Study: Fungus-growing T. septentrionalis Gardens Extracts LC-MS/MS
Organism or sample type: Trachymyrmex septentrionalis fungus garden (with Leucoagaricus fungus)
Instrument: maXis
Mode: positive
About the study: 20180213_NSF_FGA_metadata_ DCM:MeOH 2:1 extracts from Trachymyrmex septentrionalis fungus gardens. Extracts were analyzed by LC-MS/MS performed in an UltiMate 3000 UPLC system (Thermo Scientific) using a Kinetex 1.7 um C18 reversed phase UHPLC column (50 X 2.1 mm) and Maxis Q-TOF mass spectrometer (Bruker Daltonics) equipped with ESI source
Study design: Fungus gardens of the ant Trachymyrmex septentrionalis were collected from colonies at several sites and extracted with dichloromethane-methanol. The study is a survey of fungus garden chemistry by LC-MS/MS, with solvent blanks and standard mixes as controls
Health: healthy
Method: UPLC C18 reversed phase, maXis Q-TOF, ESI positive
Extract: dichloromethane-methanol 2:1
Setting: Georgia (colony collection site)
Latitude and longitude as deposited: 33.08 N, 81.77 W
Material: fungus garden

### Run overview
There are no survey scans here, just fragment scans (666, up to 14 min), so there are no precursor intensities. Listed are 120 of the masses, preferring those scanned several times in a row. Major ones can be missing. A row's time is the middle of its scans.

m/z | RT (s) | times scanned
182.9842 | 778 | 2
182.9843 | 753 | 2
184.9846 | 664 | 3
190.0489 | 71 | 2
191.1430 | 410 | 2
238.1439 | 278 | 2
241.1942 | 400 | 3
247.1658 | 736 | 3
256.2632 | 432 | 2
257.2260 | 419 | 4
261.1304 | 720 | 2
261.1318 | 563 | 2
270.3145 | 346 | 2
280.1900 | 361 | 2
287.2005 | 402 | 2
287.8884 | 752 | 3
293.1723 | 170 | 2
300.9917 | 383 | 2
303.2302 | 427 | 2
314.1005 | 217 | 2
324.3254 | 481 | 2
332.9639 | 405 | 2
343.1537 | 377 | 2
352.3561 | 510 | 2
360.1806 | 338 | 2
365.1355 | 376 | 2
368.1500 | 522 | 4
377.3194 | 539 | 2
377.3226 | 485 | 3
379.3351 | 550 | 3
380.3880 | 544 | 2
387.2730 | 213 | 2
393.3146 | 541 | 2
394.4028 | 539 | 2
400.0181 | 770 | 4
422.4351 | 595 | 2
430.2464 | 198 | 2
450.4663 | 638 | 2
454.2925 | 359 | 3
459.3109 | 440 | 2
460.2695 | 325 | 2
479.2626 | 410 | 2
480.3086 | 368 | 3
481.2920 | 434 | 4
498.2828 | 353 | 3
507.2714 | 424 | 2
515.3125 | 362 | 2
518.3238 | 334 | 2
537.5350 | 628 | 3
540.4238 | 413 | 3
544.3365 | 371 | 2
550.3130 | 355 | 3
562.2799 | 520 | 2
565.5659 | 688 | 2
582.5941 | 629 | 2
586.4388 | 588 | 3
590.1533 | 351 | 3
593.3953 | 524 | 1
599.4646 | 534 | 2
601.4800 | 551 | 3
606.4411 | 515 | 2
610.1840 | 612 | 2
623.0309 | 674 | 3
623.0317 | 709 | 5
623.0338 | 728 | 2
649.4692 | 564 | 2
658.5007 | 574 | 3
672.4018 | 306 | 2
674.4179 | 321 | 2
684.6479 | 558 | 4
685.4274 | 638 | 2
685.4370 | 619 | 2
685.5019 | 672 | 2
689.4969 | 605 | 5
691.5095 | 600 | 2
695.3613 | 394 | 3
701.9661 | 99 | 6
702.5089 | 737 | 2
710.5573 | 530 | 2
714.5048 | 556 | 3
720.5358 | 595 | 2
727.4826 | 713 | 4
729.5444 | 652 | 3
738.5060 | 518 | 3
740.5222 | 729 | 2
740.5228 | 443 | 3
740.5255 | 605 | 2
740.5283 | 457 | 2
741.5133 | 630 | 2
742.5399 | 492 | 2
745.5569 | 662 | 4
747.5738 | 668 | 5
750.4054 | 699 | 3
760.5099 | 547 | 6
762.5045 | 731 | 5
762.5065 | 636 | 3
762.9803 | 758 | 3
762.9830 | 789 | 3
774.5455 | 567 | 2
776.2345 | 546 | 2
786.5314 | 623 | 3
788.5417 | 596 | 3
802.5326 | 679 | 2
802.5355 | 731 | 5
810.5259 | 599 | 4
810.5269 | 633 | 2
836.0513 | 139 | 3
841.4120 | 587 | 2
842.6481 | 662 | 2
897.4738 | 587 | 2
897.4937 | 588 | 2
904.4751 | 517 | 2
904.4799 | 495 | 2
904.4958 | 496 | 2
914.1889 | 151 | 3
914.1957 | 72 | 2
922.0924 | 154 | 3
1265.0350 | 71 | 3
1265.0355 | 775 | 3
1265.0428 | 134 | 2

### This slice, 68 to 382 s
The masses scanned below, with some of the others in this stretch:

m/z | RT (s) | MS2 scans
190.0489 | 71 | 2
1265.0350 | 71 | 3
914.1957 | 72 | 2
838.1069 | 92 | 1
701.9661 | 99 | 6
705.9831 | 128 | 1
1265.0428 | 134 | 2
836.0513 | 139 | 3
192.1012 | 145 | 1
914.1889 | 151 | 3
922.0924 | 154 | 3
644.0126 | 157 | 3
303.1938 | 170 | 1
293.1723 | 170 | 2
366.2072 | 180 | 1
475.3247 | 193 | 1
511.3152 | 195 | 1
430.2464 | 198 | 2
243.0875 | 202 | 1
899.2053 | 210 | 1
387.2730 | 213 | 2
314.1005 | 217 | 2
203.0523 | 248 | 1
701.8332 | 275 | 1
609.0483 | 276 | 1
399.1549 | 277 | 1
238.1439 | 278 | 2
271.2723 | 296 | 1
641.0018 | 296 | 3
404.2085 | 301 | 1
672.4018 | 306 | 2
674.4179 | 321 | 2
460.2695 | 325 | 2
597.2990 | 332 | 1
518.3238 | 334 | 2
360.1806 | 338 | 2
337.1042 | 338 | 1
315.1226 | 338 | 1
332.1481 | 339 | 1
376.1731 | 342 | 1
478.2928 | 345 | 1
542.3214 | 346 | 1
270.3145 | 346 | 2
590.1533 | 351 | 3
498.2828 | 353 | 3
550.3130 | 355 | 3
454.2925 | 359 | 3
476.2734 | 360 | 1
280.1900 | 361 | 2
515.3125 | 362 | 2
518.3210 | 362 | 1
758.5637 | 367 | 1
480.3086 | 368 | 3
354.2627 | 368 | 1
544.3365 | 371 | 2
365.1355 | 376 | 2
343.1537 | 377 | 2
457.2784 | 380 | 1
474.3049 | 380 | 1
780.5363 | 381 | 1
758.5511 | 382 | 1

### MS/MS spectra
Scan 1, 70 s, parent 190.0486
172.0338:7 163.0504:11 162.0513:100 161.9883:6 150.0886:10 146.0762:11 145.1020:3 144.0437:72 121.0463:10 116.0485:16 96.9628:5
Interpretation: Losses from the precursor: CH2O2 to 144.0437, C2H2O3 to 116.0485. No confident formula. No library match.

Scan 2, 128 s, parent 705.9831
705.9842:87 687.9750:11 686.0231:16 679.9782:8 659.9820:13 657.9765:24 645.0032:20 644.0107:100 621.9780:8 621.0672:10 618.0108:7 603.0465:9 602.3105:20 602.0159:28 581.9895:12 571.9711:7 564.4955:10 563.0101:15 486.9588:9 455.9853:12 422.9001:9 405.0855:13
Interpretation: Losses from the precursor: H2O to 687.9750, CH2O2 to 659.9820. No confident formula. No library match.

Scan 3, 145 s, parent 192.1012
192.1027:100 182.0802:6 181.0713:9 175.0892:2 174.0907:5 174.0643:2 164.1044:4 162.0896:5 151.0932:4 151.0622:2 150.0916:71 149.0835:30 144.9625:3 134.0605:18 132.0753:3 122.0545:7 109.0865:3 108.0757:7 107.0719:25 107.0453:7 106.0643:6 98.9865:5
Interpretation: Composition C11H14NO2+; not identified further. (p = 1.00)

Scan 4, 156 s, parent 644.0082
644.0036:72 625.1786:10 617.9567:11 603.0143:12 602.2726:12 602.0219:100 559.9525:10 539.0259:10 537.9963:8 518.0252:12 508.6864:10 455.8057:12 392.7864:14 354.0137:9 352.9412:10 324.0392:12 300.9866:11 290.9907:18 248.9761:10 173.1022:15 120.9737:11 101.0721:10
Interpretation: Small ions: 173.1022 C6H13N4O2+, 101.0721 C4H9N2O+. No confident formula. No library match.

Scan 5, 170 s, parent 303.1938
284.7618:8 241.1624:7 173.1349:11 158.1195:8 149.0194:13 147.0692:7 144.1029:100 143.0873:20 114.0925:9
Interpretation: Small ions: 144.1029 C7H14NO2+, 114.0925 C6H12NO+. No confident formula. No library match.

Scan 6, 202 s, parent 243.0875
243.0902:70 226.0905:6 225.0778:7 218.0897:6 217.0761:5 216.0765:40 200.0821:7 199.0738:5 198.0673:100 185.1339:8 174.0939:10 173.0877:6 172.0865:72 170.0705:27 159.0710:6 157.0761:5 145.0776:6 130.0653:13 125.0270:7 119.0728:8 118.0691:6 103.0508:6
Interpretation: C12H10N4O2, [M+H]+: lumichrome or an isomer (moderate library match). Cc1cc2nc3[nH]c(=O)[nH]c(=O)c3nc2cc1C

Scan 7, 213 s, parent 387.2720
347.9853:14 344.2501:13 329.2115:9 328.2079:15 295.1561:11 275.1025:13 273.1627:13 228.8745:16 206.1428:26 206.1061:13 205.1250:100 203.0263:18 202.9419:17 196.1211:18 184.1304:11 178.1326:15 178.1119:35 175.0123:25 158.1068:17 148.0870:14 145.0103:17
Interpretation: Composition C20H36N4NaO2+; not identified further. This scan alone may not settle the call. Some main peaks are unassigned, so the spectrum may be mixed.

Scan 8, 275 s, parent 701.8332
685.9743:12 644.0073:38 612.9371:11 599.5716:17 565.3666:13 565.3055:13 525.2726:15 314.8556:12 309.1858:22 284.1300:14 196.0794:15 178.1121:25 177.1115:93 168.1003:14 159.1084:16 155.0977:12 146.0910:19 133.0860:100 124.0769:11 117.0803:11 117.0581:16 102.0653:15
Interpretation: Small ions: 124.0769 C7H10NO+, 102.0653 C3H8N3O+. No confident formula. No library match.

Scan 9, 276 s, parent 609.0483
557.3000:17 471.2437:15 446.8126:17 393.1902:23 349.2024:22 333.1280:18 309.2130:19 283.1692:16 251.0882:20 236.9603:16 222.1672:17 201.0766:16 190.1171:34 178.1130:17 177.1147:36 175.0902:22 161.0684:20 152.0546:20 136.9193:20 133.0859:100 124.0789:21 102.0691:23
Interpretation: No confident formula. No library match.

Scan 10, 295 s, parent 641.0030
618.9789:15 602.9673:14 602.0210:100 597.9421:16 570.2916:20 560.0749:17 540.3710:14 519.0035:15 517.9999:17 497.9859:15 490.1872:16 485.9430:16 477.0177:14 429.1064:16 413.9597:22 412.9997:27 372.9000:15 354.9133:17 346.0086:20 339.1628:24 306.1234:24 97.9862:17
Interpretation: No confident formula. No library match.

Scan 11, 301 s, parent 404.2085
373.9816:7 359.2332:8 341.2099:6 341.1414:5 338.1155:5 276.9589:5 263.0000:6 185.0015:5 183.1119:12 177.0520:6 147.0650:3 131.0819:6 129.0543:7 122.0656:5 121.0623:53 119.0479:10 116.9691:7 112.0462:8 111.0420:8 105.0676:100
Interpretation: Ion formula probably C23H26N5O2+. Some main peaks are unassigned, so the spectrum may be mixed.

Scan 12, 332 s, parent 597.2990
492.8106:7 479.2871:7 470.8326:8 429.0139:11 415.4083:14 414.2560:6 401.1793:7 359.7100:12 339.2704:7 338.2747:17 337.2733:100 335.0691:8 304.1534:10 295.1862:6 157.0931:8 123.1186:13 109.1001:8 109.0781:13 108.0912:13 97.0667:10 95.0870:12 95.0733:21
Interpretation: Tentatively the lipid LPI 18:2 (C27H49O12P, [M+H]+). This scan alone may not settle the call. (p = 0.56)

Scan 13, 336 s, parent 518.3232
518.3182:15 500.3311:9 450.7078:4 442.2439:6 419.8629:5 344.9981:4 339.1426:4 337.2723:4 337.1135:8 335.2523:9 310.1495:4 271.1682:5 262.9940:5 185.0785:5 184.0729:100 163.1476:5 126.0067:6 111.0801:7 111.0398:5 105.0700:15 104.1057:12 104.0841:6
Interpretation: Assigned ions: 184.0729 C5H15NO4P+, 105.0700 C8H9+. LPC 18:3, C26H48NO7P, [M+H]+; lysophosphatidylcholine by its class-specific fragments. The chain is known only by its carbons and double bonds.

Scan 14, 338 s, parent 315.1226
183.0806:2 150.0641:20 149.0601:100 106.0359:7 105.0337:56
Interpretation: Likely Diethylene glycol dibenzoate, O=C(OCCOCCOC(=O)c1ccccc1)c1ccccc1 (C18H18O5, [M+H]+). (p = 0.83).
Possible structures for C18H18O5 [M+H]+ (probability):
- 83% Diethylene glycol dibenzoate, O=C(OCCOCCOC(=O)c1ccccc1)c1ccccc1
- 17% not listed

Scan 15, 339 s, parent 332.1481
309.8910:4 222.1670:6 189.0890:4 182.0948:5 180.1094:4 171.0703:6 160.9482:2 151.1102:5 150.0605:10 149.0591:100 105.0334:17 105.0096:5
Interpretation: Appears at about the same time as scan 14, and together they fit one molecule, C18H18O5, as [M+H]+ there and [M+NH4]+ here. So this ion is probably C18H22NO5+.

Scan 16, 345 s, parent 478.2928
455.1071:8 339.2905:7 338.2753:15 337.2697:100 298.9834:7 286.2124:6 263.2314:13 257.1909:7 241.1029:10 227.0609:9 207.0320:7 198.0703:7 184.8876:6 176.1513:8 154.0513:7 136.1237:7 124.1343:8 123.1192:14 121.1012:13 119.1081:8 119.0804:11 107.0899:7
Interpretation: Peaks explained: 257.1909 C18H25O+, 154.0513 C7H8NO3+, 121.1012 C9H13+. Composition C23H45NO7P+; not identified further.

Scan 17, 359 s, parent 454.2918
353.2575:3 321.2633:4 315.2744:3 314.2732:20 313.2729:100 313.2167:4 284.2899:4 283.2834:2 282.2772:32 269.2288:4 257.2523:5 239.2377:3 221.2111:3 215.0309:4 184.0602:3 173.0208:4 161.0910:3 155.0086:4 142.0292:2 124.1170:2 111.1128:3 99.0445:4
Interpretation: Lipid: LPE 16:0 (C21H44NO7P, [M+H]+).

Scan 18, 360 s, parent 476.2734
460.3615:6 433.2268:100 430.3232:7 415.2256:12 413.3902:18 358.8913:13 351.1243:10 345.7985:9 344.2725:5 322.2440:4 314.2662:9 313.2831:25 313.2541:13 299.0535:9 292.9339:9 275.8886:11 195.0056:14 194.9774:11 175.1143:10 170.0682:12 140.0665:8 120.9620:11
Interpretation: Elutes with scan 17, and together they fit one molecule, C21H44NO7P, as [M+H]+ there and [M+Na]+ here. So this ion is probably C21H44NNaO7P+.

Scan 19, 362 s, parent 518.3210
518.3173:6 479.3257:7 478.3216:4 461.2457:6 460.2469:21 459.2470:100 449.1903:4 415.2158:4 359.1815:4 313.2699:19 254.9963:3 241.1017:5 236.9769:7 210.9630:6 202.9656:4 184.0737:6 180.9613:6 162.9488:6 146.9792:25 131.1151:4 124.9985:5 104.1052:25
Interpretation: Losses from the precursor: C3H9N to 459.2470. Probably LPC 16:0, C24H50NO7P, as [M+Na]+. This scan alone may not settle the call. (p = 0.72)

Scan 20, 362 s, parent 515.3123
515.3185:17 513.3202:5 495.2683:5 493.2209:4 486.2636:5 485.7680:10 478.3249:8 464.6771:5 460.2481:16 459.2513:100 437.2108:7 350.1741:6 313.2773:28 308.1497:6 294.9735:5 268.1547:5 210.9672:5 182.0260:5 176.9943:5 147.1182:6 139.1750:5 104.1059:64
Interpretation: Losses from the precursor: C4H8 to 459.2513. Small ions: 147.1182 C11H15+, 104.1059 C5H14NO+. Commonly read as 104.1059 (choline), though other structures fit. No confident formula. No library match.

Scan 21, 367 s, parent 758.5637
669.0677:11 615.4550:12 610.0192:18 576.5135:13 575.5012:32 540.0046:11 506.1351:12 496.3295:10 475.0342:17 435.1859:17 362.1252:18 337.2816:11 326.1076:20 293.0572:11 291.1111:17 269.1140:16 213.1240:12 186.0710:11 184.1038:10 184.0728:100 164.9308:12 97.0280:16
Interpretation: Ion C42H81NO8P+, likely [M+H]+ of C42H80NO8P; structure open. This scan alone may not settle the call. (p = 0.79)

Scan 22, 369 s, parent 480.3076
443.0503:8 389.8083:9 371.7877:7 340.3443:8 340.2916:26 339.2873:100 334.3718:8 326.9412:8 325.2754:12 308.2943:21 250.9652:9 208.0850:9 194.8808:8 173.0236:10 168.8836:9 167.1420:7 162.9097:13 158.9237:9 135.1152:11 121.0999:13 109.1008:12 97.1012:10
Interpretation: Assigned ions: 339.2873 C21H39O3+, 325.2754 C20H37O3+, 308.2943 C20H38NO+, 167.1420 C11H19O+, 109.1008 C8H13+, 97.1012 C7H13+. Lipid: LPE 18:1 (C23H46NO7P, [M+H]+). Double-bond position and branching are not determined.

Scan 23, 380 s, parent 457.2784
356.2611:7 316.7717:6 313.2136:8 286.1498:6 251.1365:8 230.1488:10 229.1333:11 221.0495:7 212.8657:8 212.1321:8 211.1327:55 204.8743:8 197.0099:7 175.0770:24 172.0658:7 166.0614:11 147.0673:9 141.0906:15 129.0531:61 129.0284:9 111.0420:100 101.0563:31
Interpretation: Composition C24H41O8+; not identified further. This ion alone may not settle the call.

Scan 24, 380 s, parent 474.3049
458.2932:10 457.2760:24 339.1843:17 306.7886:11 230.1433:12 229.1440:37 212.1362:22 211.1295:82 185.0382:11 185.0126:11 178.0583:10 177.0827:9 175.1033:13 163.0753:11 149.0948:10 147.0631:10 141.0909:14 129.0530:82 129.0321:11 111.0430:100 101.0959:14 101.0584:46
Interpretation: Composition C24H44NO8+; not identified further. This scan alone may not settle the call.

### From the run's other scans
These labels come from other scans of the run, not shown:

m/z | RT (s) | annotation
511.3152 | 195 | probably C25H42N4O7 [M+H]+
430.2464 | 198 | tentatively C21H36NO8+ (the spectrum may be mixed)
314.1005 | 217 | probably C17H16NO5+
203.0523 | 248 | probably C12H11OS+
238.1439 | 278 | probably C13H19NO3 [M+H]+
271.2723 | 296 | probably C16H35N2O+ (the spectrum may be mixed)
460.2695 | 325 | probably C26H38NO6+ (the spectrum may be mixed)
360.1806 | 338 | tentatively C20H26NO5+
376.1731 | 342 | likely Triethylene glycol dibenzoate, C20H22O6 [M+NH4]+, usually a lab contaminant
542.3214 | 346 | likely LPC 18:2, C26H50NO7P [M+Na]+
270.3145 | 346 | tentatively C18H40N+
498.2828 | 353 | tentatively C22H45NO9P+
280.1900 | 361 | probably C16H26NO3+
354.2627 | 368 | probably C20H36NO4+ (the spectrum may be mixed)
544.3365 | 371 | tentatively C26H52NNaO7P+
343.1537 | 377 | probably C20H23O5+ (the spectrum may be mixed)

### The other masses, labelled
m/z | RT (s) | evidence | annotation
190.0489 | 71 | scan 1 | no label
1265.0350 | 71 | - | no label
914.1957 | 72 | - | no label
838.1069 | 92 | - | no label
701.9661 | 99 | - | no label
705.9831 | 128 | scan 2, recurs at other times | no label (perhaps background, or a peak's tail)
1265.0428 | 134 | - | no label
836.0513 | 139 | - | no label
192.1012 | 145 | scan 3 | C11H14NO2+
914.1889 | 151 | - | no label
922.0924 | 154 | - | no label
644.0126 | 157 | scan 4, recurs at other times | no label (perhaps background, or a peak's tail)
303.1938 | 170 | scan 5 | no label
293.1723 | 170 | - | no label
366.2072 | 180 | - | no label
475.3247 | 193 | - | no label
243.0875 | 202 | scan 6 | tentatively lumichrome or an isomer, C12H10N4O2 [M+H]+
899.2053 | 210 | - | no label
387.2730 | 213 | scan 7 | probably C20H36N4NaO2+ (the spectrum may be mixed)
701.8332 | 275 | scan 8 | no label
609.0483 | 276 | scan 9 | no label
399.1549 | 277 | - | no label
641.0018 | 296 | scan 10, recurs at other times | no label (perhaps background, or a peak's tail)
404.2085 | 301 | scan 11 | tentatively C23H26N5O2+ (the spectrum may be mixed)
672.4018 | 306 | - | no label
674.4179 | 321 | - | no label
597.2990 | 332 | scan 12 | tentatively LPI 18:2, C27H49O12P [M+H]+
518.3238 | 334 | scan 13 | LPC 18:3, C26H48NO7P [M+H]+
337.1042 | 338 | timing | probably [M+Na]+ of the molecule that gives 315.1226 (likely Diethylene glycol dibenzoate), usually a lab contaminant
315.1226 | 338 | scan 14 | likely Diethylene glycol dibenzoate, C18H18O5 [M+H]+, usually a lab contaminant
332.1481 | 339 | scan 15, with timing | probably [M+NH4]+ of the molecule that gives 315.1226 (likely Diethylene glycol dibenzoate), usually a lab contaminant
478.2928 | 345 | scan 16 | probably C23H45NO7P+
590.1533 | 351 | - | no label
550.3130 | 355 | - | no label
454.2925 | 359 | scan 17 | LPE 16:0, C21H44NO7P [M+H]+
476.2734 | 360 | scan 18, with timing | probably [M+Na]+ of the molecule that gives 454.2925 (LPE 16:0)
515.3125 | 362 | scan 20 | no label
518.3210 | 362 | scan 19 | likely LPC 16:0, C24H50NO7P [M+Na]+
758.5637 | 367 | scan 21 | probably C42H80NO8P [M+H]+
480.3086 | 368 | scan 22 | LPE 18:1, C23H46NO7P [M+H]+
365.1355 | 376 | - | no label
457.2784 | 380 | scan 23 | probably C24H41O8+
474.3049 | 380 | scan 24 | probably C24H44NO8+
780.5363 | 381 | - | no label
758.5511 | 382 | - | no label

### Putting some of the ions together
- At 338 s, 3 masses probably come from one molecule, likely Diethylene glycol dibenzoate (C18H18O5), usually a lab contaminant: 315.1226 [M+H]+, 337.1042 [M+Na]+ and 332.1481 [M+NH4]+.
- At 359 s, 2 masses probably come from one molecule, LPE 16:0 (C21H44NO7P): 454.2925 [M+H]+ and 476.2734 [M+Na]+.